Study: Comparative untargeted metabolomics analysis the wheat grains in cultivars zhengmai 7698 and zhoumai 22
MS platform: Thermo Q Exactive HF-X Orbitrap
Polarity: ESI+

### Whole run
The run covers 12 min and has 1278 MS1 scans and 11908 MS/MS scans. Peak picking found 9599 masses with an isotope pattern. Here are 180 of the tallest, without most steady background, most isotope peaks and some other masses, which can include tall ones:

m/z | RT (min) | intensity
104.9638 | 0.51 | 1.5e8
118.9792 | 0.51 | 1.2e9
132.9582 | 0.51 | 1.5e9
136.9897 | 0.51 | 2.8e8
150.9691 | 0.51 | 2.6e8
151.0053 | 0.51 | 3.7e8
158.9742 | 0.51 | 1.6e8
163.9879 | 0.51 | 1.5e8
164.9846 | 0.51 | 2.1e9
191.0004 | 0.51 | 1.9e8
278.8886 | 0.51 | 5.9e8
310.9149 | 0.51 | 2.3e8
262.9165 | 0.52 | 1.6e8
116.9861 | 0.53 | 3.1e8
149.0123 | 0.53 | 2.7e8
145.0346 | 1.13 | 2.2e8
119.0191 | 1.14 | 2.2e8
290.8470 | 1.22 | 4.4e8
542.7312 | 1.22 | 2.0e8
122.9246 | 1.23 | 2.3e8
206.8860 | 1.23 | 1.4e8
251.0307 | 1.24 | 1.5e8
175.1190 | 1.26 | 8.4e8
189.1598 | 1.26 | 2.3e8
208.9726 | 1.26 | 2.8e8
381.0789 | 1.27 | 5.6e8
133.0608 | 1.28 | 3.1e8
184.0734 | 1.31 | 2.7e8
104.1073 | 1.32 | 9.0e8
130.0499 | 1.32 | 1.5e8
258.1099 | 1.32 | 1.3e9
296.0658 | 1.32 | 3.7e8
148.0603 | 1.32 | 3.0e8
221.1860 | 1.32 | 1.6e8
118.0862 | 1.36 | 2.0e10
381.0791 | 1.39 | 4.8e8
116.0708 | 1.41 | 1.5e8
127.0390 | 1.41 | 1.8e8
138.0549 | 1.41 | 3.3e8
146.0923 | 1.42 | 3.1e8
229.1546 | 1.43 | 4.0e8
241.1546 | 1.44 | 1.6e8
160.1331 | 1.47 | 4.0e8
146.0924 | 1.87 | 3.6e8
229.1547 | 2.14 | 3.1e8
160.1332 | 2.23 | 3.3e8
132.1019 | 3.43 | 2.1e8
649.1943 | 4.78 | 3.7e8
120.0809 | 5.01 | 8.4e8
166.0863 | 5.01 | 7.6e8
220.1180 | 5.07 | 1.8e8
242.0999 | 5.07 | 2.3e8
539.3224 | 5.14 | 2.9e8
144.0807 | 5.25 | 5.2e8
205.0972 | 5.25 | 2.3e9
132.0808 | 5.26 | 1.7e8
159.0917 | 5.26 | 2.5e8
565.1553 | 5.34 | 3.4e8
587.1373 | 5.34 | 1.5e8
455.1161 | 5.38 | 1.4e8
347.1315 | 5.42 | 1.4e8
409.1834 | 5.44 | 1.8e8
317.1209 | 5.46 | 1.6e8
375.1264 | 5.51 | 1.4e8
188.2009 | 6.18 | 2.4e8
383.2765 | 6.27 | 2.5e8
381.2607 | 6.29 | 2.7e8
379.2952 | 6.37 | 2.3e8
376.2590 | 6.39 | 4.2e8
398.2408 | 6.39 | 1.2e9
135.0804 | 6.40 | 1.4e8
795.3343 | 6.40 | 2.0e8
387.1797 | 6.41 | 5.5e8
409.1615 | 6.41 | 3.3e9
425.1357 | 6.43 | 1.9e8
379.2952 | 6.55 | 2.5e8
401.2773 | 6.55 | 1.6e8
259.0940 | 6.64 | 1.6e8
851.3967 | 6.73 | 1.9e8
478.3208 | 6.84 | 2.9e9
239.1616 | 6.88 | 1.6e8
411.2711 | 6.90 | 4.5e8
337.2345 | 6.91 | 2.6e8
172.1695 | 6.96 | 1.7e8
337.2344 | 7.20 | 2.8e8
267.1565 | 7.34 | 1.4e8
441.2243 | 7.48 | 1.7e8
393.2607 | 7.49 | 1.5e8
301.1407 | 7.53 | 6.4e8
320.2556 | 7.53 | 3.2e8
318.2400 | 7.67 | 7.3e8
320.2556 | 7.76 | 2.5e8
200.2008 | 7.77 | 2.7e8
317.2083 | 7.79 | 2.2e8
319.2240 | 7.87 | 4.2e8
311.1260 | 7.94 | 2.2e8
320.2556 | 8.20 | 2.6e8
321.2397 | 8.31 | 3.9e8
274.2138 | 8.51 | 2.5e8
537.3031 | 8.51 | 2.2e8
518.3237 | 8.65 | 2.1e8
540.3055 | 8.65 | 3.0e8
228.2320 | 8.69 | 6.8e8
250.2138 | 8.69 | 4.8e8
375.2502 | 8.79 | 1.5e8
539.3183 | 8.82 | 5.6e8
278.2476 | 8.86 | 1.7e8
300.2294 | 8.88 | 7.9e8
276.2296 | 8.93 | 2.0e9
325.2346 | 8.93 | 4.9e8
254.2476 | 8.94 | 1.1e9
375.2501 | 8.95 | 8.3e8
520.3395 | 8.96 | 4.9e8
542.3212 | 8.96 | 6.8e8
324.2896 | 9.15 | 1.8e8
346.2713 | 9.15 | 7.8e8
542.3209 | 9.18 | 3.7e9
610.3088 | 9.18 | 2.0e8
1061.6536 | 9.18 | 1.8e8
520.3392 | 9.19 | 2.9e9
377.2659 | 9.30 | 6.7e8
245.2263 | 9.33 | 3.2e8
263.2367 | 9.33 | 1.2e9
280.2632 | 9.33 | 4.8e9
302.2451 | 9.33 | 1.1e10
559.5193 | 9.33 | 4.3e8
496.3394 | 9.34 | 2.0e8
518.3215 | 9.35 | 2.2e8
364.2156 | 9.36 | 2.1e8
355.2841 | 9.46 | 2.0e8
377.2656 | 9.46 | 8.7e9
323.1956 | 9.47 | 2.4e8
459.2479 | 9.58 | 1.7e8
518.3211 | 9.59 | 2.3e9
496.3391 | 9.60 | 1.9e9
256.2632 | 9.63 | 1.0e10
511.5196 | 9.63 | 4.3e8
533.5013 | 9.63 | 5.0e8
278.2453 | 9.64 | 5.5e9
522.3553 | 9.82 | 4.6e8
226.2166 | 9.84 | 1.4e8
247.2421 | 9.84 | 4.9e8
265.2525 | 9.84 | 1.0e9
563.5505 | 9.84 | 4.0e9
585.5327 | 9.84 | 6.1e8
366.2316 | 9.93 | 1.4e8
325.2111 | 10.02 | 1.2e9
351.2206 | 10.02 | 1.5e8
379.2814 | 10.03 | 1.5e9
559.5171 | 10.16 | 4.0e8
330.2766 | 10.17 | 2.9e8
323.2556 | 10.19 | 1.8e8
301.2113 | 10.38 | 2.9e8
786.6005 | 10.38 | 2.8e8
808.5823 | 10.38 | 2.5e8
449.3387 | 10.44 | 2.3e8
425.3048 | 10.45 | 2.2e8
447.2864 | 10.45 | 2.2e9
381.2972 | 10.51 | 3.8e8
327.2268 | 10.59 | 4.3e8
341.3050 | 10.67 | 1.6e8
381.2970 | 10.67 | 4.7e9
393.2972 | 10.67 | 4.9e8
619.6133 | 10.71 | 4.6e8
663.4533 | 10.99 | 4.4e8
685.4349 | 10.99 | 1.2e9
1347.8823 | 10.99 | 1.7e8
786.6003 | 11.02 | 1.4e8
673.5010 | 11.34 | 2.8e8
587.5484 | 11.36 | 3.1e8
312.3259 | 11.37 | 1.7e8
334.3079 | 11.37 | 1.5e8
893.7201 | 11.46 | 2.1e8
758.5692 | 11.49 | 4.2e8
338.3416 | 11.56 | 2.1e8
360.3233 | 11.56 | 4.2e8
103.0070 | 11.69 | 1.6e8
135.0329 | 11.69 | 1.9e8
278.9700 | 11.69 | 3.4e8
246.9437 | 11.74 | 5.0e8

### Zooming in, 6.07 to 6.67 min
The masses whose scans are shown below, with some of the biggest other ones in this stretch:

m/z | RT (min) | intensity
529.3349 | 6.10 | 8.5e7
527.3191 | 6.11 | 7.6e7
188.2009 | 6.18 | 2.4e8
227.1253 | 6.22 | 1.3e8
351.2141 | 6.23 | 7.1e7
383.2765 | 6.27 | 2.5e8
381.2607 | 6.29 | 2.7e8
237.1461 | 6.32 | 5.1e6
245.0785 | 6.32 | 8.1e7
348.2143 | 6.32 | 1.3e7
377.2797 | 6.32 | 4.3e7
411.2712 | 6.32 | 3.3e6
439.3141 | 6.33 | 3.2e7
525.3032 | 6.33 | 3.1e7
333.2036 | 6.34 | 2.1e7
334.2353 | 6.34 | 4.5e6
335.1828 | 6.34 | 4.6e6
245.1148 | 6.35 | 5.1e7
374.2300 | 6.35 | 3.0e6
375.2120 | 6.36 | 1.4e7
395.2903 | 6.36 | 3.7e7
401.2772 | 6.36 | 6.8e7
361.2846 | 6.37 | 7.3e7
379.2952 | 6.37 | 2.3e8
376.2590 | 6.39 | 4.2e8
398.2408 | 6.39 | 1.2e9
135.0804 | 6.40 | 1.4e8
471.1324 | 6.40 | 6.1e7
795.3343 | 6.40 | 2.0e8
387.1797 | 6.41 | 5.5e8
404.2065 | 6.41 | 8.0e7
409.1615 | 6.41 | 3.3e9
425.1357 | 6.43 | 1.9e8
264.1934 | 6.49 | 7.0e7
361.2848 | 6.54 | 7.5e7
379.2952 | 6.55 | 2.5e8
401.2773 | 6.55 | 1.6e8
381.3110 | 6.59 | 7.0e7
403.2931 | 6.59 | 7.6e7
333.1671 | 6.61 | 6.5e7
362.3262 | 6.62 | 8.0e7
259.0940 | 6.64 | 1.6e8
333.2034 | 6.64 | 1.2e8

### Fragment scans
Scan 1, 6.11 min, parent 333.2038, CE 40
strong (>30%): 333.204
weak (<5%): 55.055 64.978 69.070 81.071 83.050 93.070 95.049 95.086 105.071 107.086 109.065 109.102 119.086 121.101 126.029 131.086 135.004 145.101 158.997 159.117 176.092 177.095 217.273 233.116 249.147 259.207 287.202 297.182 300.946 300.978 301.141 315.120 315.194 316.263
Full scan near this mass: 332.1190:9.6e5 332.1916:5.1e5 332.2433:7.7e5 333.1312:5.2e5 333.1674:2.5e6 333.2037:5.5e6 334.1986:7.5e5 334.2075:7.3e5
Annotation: Best ion formula, uncertain: C18H30NaO4+. A better scan would help confirm this.
Annotated peaks:
m/z 333.204 C18H30NaO4+ (precursor)
m/z 315.194 C18H28NaO3+ (loss of H2O)
m/z 259.207 C18H27O+
m/z 249.147 C13H22NaO3+ (loss of C5H8O)
m/z 233.116 C12H18NaO3+
m/z 159.117 C12H15+
m/z 145.101 C11H13+
m/z 131.086 C10H11+
m/z 121.101 C9H13+
m/z 119.086 C9H11+
m/z 109.102 C8H13+
m/z 109.065 C7H9O+
m/z 107.086 C8H11+
m/z 105.071 C8H9+
m/z 95.086 C7H11+
m/z 95.049 C6H7O+
m/z 93.070 C7H9+
m/z 83.050 C5H7O+
m/z 81.071 C6H9+
m/z 69.070 C5H9+
m/z 55.055 C4H7+

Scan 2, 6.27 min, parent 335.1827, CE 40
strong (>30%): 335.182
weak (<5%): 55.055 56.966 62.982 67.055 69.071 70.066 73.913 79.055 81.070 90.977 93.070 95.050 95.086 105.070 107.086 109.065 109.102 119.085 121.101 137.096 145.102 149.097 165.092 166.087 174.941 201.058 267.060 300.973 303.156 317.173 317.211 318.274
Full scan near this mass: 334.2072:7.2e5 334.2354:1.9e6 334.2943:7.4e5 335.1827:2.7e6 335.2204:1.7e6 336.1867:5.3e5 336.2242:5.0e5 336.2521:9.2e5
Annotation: Precursor loses H2O to 317.173, CH4O to 303.156. Small ions: 165.092 C10H13O2+, 149.097 C10H13O+, 145.102 C11H13+, 137.096 C9H13O+, 121.101 C9H13+, 119.085 C9H11+, 109.102 C8H13+, 109.065 C7H9O+, 107.086 C8H11+, 105.070 C8H9+, 95.086 C7H11+, 95.050 C6H7O+, 93.070 C7H9+, 81.070 C6H9+, 79.055 C6H7+, 69.071 C5H9+, 67.055 C5H7+, 55.055 C4H7+.

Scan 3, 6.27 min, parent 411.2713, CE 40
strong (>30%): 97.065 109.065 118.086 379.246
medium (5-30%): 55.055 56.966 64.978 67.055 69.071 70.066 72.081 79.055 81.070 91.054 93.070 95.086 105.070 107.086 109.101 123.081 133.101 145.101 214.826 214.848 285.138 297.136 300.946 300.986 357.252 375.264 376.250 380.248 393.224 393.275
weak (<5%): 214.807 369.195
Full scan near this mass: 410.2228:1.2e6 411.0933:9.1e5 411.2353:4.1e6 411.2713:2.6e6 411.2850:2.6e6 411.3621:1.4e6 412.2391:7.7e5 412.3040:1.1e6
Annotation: Precursor loses CH4O to 379.246. Small ions: 145.101 C11H13+, 123.081 C8H11O+, 118.086 C5H12NO2+, 109.101 C8H13+, 109.065 C7H9O+, 107.086 C8H11+, 105.070 C8H9+, 97.065 C6H9O+, 95.086 C7H11+, 93.070 C7H9+, 91.054 C7H7+, 81.070 C6H9+, 79.055 C6H7+, 72.081 C4H10N+, 70.066 C4H8N+, 69.071 C5H9+, 55.055 C4H7+. Commonly read as 70.066 (proline immonium), though other structures fit. The spectrum may be mixed.

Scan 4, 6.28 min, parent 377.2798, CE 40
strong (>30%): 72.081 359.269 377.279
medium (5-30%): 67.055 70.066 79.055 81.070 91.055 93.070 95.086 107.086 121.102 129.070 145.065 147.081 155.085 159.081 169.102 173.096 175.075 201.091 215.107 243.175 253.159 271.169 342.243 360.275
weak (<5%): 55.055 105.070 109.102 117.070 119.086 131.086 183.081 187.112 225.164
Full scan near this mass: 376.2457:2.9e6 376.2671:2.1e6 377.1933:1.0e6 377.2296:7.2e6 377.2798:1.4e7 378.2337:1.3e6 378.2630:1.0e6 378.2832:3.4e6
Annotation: C22H37N2O3+; most likely C22H36N2O3 as [M+H]+. No structure assigned.
Annotated peaks:
m/z 377.279 C22H37N2O3+ (precursor)
m/z 342.243 C22H32NO2+ (loss of H2O + NH3)
m/z 243.175 C17H23O+
m/z 201.091 C13H13O2+
m/z 187.112 C13H15O+
m/z 183.081 C13H11O+
m/z 175.075 C11H11O2+
m/z 173.096 C12H13O+
m/z 169.102 C13H13+
m/z 159.081 C11H11O+
m/z 155.085 C12H11+
m/z 147.081 C10H11O+
m/z 145.065 C10H9O+
m/z 131.086 C10H11+
m/z 129.070 C10H9+
m/z 121.102 C9H13+
m/z 117.070 C9H9+
m/z 109.102 C8H13+
m/z 107.086 C8H11+
m/z 105.070 C8H9+
m/z 95.086 C7H11+
m/z 93.070 C7H9+
m/z 91.055 C7H7+
m/z 81.070 C6H9+
m/z 79.055 C6H7+
m/z 72.081 C4H10N+
m/z 70.066 C4H8N+
m/z 67.055 C5H7+
m/z 55.055 C4H7+

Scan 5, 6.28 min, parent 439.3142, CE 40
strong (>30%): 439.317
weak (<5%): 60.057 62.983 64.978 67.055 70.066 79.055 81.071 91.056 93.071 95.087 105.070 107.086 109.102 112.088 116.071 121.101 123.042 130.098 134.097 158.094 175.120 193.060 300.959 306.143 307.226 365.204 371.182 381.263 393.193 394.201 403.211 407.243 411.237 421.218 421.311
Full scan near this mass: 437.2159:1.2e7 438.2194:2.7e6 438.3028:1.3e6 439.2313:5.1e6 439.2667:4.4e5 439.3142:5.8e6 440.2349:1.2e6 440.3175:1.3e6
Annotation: Small ions: 134.097 C9H12N+, 130.098 C5H12N3O+, 121.101 C9H13+, 116.071 C5H10NO2+, 109.102 C8H13+, 107.086 C8H11+, 105.070 C8H9+, 81.071 C6H9+.

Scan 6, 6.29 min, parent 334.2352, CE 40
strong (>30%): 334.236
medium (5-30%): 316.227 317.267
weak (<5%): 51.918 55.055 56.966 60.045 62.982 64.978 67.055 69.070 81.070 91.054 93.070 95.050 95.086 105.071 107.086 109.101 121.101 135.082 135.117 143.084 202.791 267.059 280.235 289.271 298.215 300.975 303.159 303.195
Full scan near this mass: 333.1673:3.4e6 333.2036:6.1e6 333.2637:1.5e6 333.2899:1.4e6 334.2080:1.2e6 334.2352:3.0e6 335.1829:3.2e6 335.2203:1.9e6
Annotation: Precursor loses 2 H2O to 298.215. Small ions: 135.117 C10H15+, 121.101 C9H13+, 109.101 C8H13+, 107.086 C8H11+, 105.071 C8H9+, 95.086 C7H11+, 93.070 C7H9+, 91.054 C7H7+, 81.070 C6H9+, 69.070 C5H9+, 67.055 C5H7+, 60.045 C2H6NO+. Commonly read as 91.054 (benzyl or tropylium), though other structures fit.

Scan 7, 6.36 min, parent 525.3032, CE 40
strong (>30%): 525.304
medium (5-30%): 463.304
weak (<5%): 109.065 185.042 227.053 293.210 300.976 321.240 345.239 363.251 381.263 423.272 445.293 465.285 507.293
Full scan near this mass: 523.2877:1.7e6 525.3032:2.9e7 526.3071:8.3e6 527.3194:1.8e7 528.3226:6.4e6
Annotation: C26H46NaO9+; most likely C26H46O9 as [M+Na]+. No structure assigned.
Annotated peaks:
m/z 525.304 C26H46NaO9+ (precursor)
m/z 507.293 C26H44NaO8+ (loss of H2O)
m/z 465.285 C24H42NaO7+ (loss of C2H4O2)
m/z 463.304 C25H44NaO6+ (loss of CH2O3)
m/z 445.293 C25H42NaO5+ (loss of CH4O4)
m/z 423.272 C22H40NaO6+
m/z 381.263 C20H38NaO5+
m/z 363.251 C20H36NaO4+
m/z 293.210 C16H30NaO3+
m/z 227.053 C8H12NaO6+
m/z 185.042 C6H10NaO5+
m/z 109.065 C7H9O+

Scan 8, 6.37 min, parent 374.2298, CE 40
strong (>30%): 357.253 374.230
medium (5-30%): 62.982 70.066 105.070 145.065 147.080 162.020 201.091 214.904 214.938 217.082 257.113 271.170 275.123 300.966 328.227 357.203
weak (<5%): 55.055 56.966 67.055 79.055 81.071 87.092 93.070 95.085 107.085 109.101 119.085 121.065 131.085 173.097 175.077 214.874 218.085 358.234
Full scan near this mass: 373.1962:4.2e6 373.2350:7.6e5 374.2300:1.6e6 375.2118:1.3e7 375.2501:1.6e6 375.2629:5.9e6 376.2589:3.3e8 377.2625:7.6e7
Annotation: Precursor loses NH3 to 357.203. Small ions: 121.065 C8H9O+, 119.085 C9H11+, 109.101 C8H13+, 107.085 C8H11+, 105.070 C8H9+, 95.085 C7H11+, 93.070 C7H9+, 87.092 C4H11N2+, 81.071 C6H9+, 79.055 C6H7+, 70.066 C4H8N+, 67.055 C5H7+, 55.055 C4H7+. Commonly read as 70.066 (proline immonium), though other structures fit.

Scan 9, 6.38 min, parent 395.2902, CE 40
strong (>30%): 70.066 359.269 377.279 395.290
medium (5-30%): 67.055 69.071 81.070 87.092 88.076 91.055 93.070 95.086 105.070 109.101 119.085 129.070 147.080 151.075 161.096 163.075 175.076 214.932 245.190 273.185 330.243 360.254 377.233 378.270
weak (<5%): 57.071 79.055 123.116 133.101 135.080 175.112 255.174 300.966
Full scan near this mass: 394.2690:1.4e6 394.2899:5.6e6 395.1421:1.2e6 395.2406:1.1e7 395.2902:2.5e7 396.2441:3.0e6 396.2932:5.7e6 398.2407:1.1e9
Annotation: C22H39N2O4+; most likely C22H38N2O4 as [M+H]+. No structure assigned.

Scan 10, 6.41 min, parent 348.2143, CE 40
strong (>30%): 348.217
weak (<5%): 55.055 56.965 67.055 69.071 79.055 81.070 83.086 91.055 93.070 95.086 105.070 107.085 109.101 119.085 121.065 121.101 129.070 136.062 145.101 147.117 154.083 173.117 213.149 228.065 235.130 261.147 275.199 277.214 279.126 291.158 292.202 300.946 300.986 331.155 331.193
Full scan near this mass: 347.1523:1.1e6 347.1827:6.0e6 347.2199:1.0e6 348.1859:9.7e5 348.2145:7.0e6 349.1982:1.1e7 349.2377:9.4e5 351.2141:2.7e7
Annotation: Ion formula C18H31NNaO4+; adduct and structure open. Class: Carboxylic acids and derivatives. This ion alone may not settle the call.
Annotated peaks:
m/z 348.217 C18H31NNaO4+ (precursor)
m/z 291.158 C15H24NaO4+ (loss of C3H7N)
m/z 277.214 C16H30NaO2+ (loss of C2HNO2)
m/z 275.199 C16H28NaO2+ (loss of C2H3NO2)
m/z 261.147 C14H22NaO3+ (loss of C4H9NO)
m/z 235.130 C12H20NaO3+
m/z 213.149 C12H21O3+
m/z 173.117 C9H17O3+
m/z 154.083 C6H13NNaO2+
m/z 147.117 C11H15+
m/z 145.101 C11H13+
m/z 129.070 C10H9+
m/z 121.101 C9H13+
m/z 121.065 C8H9O+
m/z 119.085 C9H11+
m/z 109.101 C8H13+
m/z 107.085 C8H11+
m/z 105.070 C8H9+
m/z 95.086 C7H11+
m/z 93.070 C7H9+
m/z 91.055 C7H7+
m/z 83.086 C6H11+
m/z 81.070 C6H9+
m/z 79.055 C6H7+
m/z 69.071 C5H9+
m/z 67.055 C5H7+
m/z 55.055 C4H7+

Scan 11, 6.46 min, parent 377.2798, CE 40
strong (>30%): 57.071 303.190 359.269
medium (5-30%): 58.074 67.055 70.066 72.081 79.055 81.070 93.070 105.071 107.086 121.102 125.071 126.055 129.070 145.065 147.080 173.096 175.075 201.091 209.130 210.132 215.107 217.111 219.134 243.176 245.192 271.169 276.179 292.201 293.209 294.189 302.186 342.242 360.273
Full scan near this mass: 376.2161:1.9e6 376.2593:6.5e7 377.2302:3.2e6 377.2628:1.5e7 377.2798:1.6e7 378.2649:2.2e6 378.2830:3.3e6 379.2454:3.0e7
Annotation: Best ion formula, uncertain: C22H37N2O3+. The spectrum may be mixed.
Annotated peaks:
m/z 359.269 C22H35N2O2+ (loss of H2O)
m/z 243.176 C17H23O+
m/z 201.091 C13H13O2+
m/z 175.075 C11H11O2+
m/z 173.096 C12H13O+
m/z 147.080 C10H11O+
m/z 145.065 C10H9O+
m/z 129.070 C10H9+
m/z 126.055 C6H8NO2+
m/z 125.071 C6H9N2O+
m/z 121.102 C9H13+
m/z 107.086 C8H11+
m/z 105.071 C8H9+
m/z 93.070 C7H9+
m/z 81.070 C6H9+
m/z 79.055 C6H7+
m/z 72.081 C4H10N+
m/z 70.066 C4H8N+
m/z 67.055 C5H7+
m/z 57.071 C4H9+

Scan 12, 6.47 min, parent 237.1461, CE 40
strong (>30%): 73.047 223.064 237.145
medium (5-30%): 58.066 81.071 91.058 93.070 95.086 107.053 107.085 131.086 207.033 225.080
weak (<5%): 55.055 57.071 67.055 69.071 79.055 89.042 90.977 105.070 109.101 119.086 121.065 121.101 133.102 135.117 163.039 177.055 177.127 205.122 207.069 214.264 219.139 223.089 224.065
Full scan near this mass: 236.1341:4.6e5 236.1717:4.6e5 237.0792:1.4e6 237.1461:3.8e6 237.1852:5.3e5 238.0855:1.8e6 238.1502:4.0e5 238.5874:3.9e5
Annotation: Small ions: 95.086 C7H11+, 81.071 C6H9+, 58.066 C3H8N+.

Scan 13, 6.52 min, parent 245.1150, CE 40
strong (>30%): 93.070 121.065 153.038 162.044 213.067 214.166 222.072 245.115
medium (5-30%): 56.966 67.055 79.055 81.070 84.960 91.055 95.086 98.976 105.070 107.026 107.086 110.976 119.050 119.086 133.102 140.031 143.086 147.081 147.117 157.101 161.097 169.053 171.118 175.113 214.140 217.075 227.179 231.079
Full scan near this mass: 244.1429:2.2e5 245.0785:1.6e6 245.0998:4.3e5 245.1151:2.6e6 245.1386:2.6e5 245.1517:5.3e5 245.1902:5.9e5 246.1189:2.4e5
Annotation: Small ions: 147.117 C11H15+, 133.102 C10H13+, 121.065 C8H9O+, 119.086 C9H11+, 107.086 C8H11+, 105.070 C8H9+, 95.086 C7H11+, 93.070 C7H9+, 91.055 C7H7+, 81.070 C6H9+, 79.055 C6H7+, 67.055 C5H7+. Commonly read as 91.055 (benzyl or tropylium), though other structures fit. The spectrum may be mixed.

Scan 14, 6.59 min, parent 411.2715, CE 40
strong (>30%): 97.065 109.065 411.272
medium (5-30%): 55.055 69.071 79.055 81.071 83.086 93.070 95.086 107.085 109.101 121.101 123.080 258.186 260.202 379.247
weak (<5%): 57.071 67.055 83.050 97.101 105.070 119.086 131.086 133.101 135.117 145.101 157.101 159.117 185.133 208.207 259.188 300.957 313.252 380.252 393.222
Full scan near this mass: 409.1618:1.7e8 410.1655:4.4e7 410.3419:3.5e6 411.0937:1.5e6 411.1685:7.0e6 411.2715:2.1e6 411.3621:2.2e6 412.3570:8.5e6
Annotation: Precursor loses CH4O to 379.247. Small ions: 159.117 C12H15+, 157.101 C12H13+, 145.101 C11H13+, 135.117 C10H15+, 131.086 C10H11+, 121.101 C9H13+, 119.086 C9H11+, 109.101 C8H13+, 109.065 C7H9O+, 107.085 C8H11+, 105.070 C8H9+, 97.101 C7H13+, 97.065 C6H9O+, 95.086 C7H11+, 93.070 C7H9+, 83.086 C6H11+, 83.050 C5H7O+, 81.071 C6H9+, 79.055 C6H7+, 69.071 C5H9+, 67.055 C5H7+, 57.071 C4H9+, 55.055 C4H7+. The spectrum may be mixed.

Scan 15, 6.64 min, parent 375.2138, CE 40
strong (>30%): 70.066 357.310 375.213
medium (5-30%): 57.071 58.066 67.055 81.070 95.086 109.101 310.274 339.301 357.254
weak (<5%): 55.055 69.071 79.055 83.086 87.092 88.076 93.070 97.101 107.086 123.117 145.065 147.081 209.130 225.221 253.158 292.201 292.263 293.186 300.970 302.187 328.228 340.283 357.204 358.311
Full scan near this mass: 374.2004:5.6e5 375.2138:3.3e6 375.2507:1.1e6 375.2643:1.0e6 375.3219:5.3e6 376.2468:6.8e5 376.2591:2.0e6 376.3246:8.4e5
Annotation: Small ions: 123.117 C9H15+, 109.101 C8H13+, 95.086 C7H11+, 88.076 C4H10NO+, 83.086 C6H11+, 81.070 C6H9+, 70.066 C4H8N+, 69.071 C5H9+, 67.055 C5H7+. Commonly read as 70.066 (proline immonium), though other structures fit. The spectrum may be mixed.

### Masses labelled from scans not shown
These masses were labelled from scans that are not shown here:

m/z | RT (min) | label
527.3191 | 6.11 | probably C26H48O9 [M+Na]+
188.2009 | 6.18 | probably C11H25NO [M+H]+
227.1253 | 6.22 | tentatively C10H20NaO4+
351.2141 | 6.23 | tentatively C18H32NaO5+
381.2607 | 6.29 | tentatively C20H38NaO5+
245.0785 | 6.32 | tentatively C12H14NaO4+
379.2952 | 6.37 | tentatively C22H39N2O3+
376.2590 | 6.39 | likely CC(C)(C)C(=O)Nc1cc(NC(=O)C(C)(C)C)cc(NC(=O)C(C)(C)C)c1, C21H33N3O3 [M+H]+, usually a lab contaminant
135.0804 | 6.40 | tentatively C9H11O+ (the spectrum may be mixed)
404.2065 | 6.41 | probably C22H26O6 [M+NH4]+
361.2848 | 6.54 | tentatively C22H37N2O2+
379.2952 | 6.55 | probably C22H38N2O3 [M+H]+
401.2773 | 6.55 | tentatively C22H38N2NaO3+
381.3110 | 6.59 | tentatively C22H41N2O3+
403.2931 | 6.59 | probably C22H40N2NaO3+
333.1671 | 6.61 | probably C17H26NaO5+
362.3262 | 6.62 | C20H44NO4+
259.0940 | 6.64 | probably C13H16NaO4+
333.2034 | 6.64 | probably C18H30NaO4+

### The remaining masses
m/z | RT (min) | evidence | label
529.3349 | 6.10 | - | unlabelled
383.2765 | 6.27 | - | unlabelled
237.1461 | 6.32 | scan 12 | unlabelled
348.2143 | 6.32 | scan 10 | probably C18H31NNaO4+
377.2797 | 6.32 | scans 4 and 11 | probably C22H36N2O3 [M+H]+
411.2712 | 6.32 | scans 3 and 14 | unlabelled
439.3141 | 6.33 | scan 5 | unlabelled
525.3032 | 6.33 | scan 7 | probably C26H46O9 [M+Na]+
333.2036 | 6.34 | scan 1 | tentatively C18H30NaO4+
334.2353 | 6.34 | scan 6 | unlabelled
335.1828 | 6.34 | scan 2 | unlabelled
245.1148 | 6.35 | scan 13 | unlabelled
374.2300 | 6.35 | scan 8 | unlabelled
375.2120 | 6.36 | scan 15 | unlabelled
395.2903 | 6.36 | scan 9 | probably C22H38N2O4 [M+H]+
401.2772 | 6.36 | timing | probably [M+Na]+ of the molecule that gives 379.2952 (tentatively C22H38N2O3)
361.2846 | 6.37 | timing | probably [M+H-H2O]+ of the molecule that gives 379.2952 (tentatively C22H38N2O3)
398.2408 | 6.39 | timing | probably [M+Na]+ of the molecule that gives 376.2590 (C21H33N3O3), usually a lab contaminant
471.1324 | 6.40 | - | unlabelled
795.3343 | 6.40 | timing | probably [2M+Na]+ of the molecule that gives 404.2065 (C22H26O6)
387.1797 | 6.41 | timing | probably [M+H]+ of the molecule that gives 404.2065 (C22H26O6)
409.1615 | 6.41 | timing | probably [M+Na]+ of the molecule that gives 404.2065 (C22H26O6)
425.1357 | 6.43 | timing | probably [M+K]+ of the molecule that gives 404.2065 (C22H26O6)
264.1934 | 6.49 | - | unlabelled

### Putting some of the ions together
- At 6.37 min, 3 masses probably come from one molecule, C22H38N2O3: 379.2952 [M+H]+, 401.2772 [M+Na]+ and 361.2846 [M+H-H2O]+.
- At 6.39 min, 2 masses probably come from one molecule, likely CC(C)(C)C(=O)Nc1cc(NC(=O)C(C)(C)C)cc(NC(=O)C(C)(C)C)c1 (C21H33N3O3), usually a lab contaminant: 376.2590 [M+H]+ and 398.2408 [M+Na]+.
- At 6.41 min, 5 masses probably come from one molecule, C22H26O6: 404.2065 [M+NH4]+, 387.1797 [M+H]+, 409.1615 [M+Na]+, 425.1357 [M+K]+ and 795.3343 [2M+Na]+.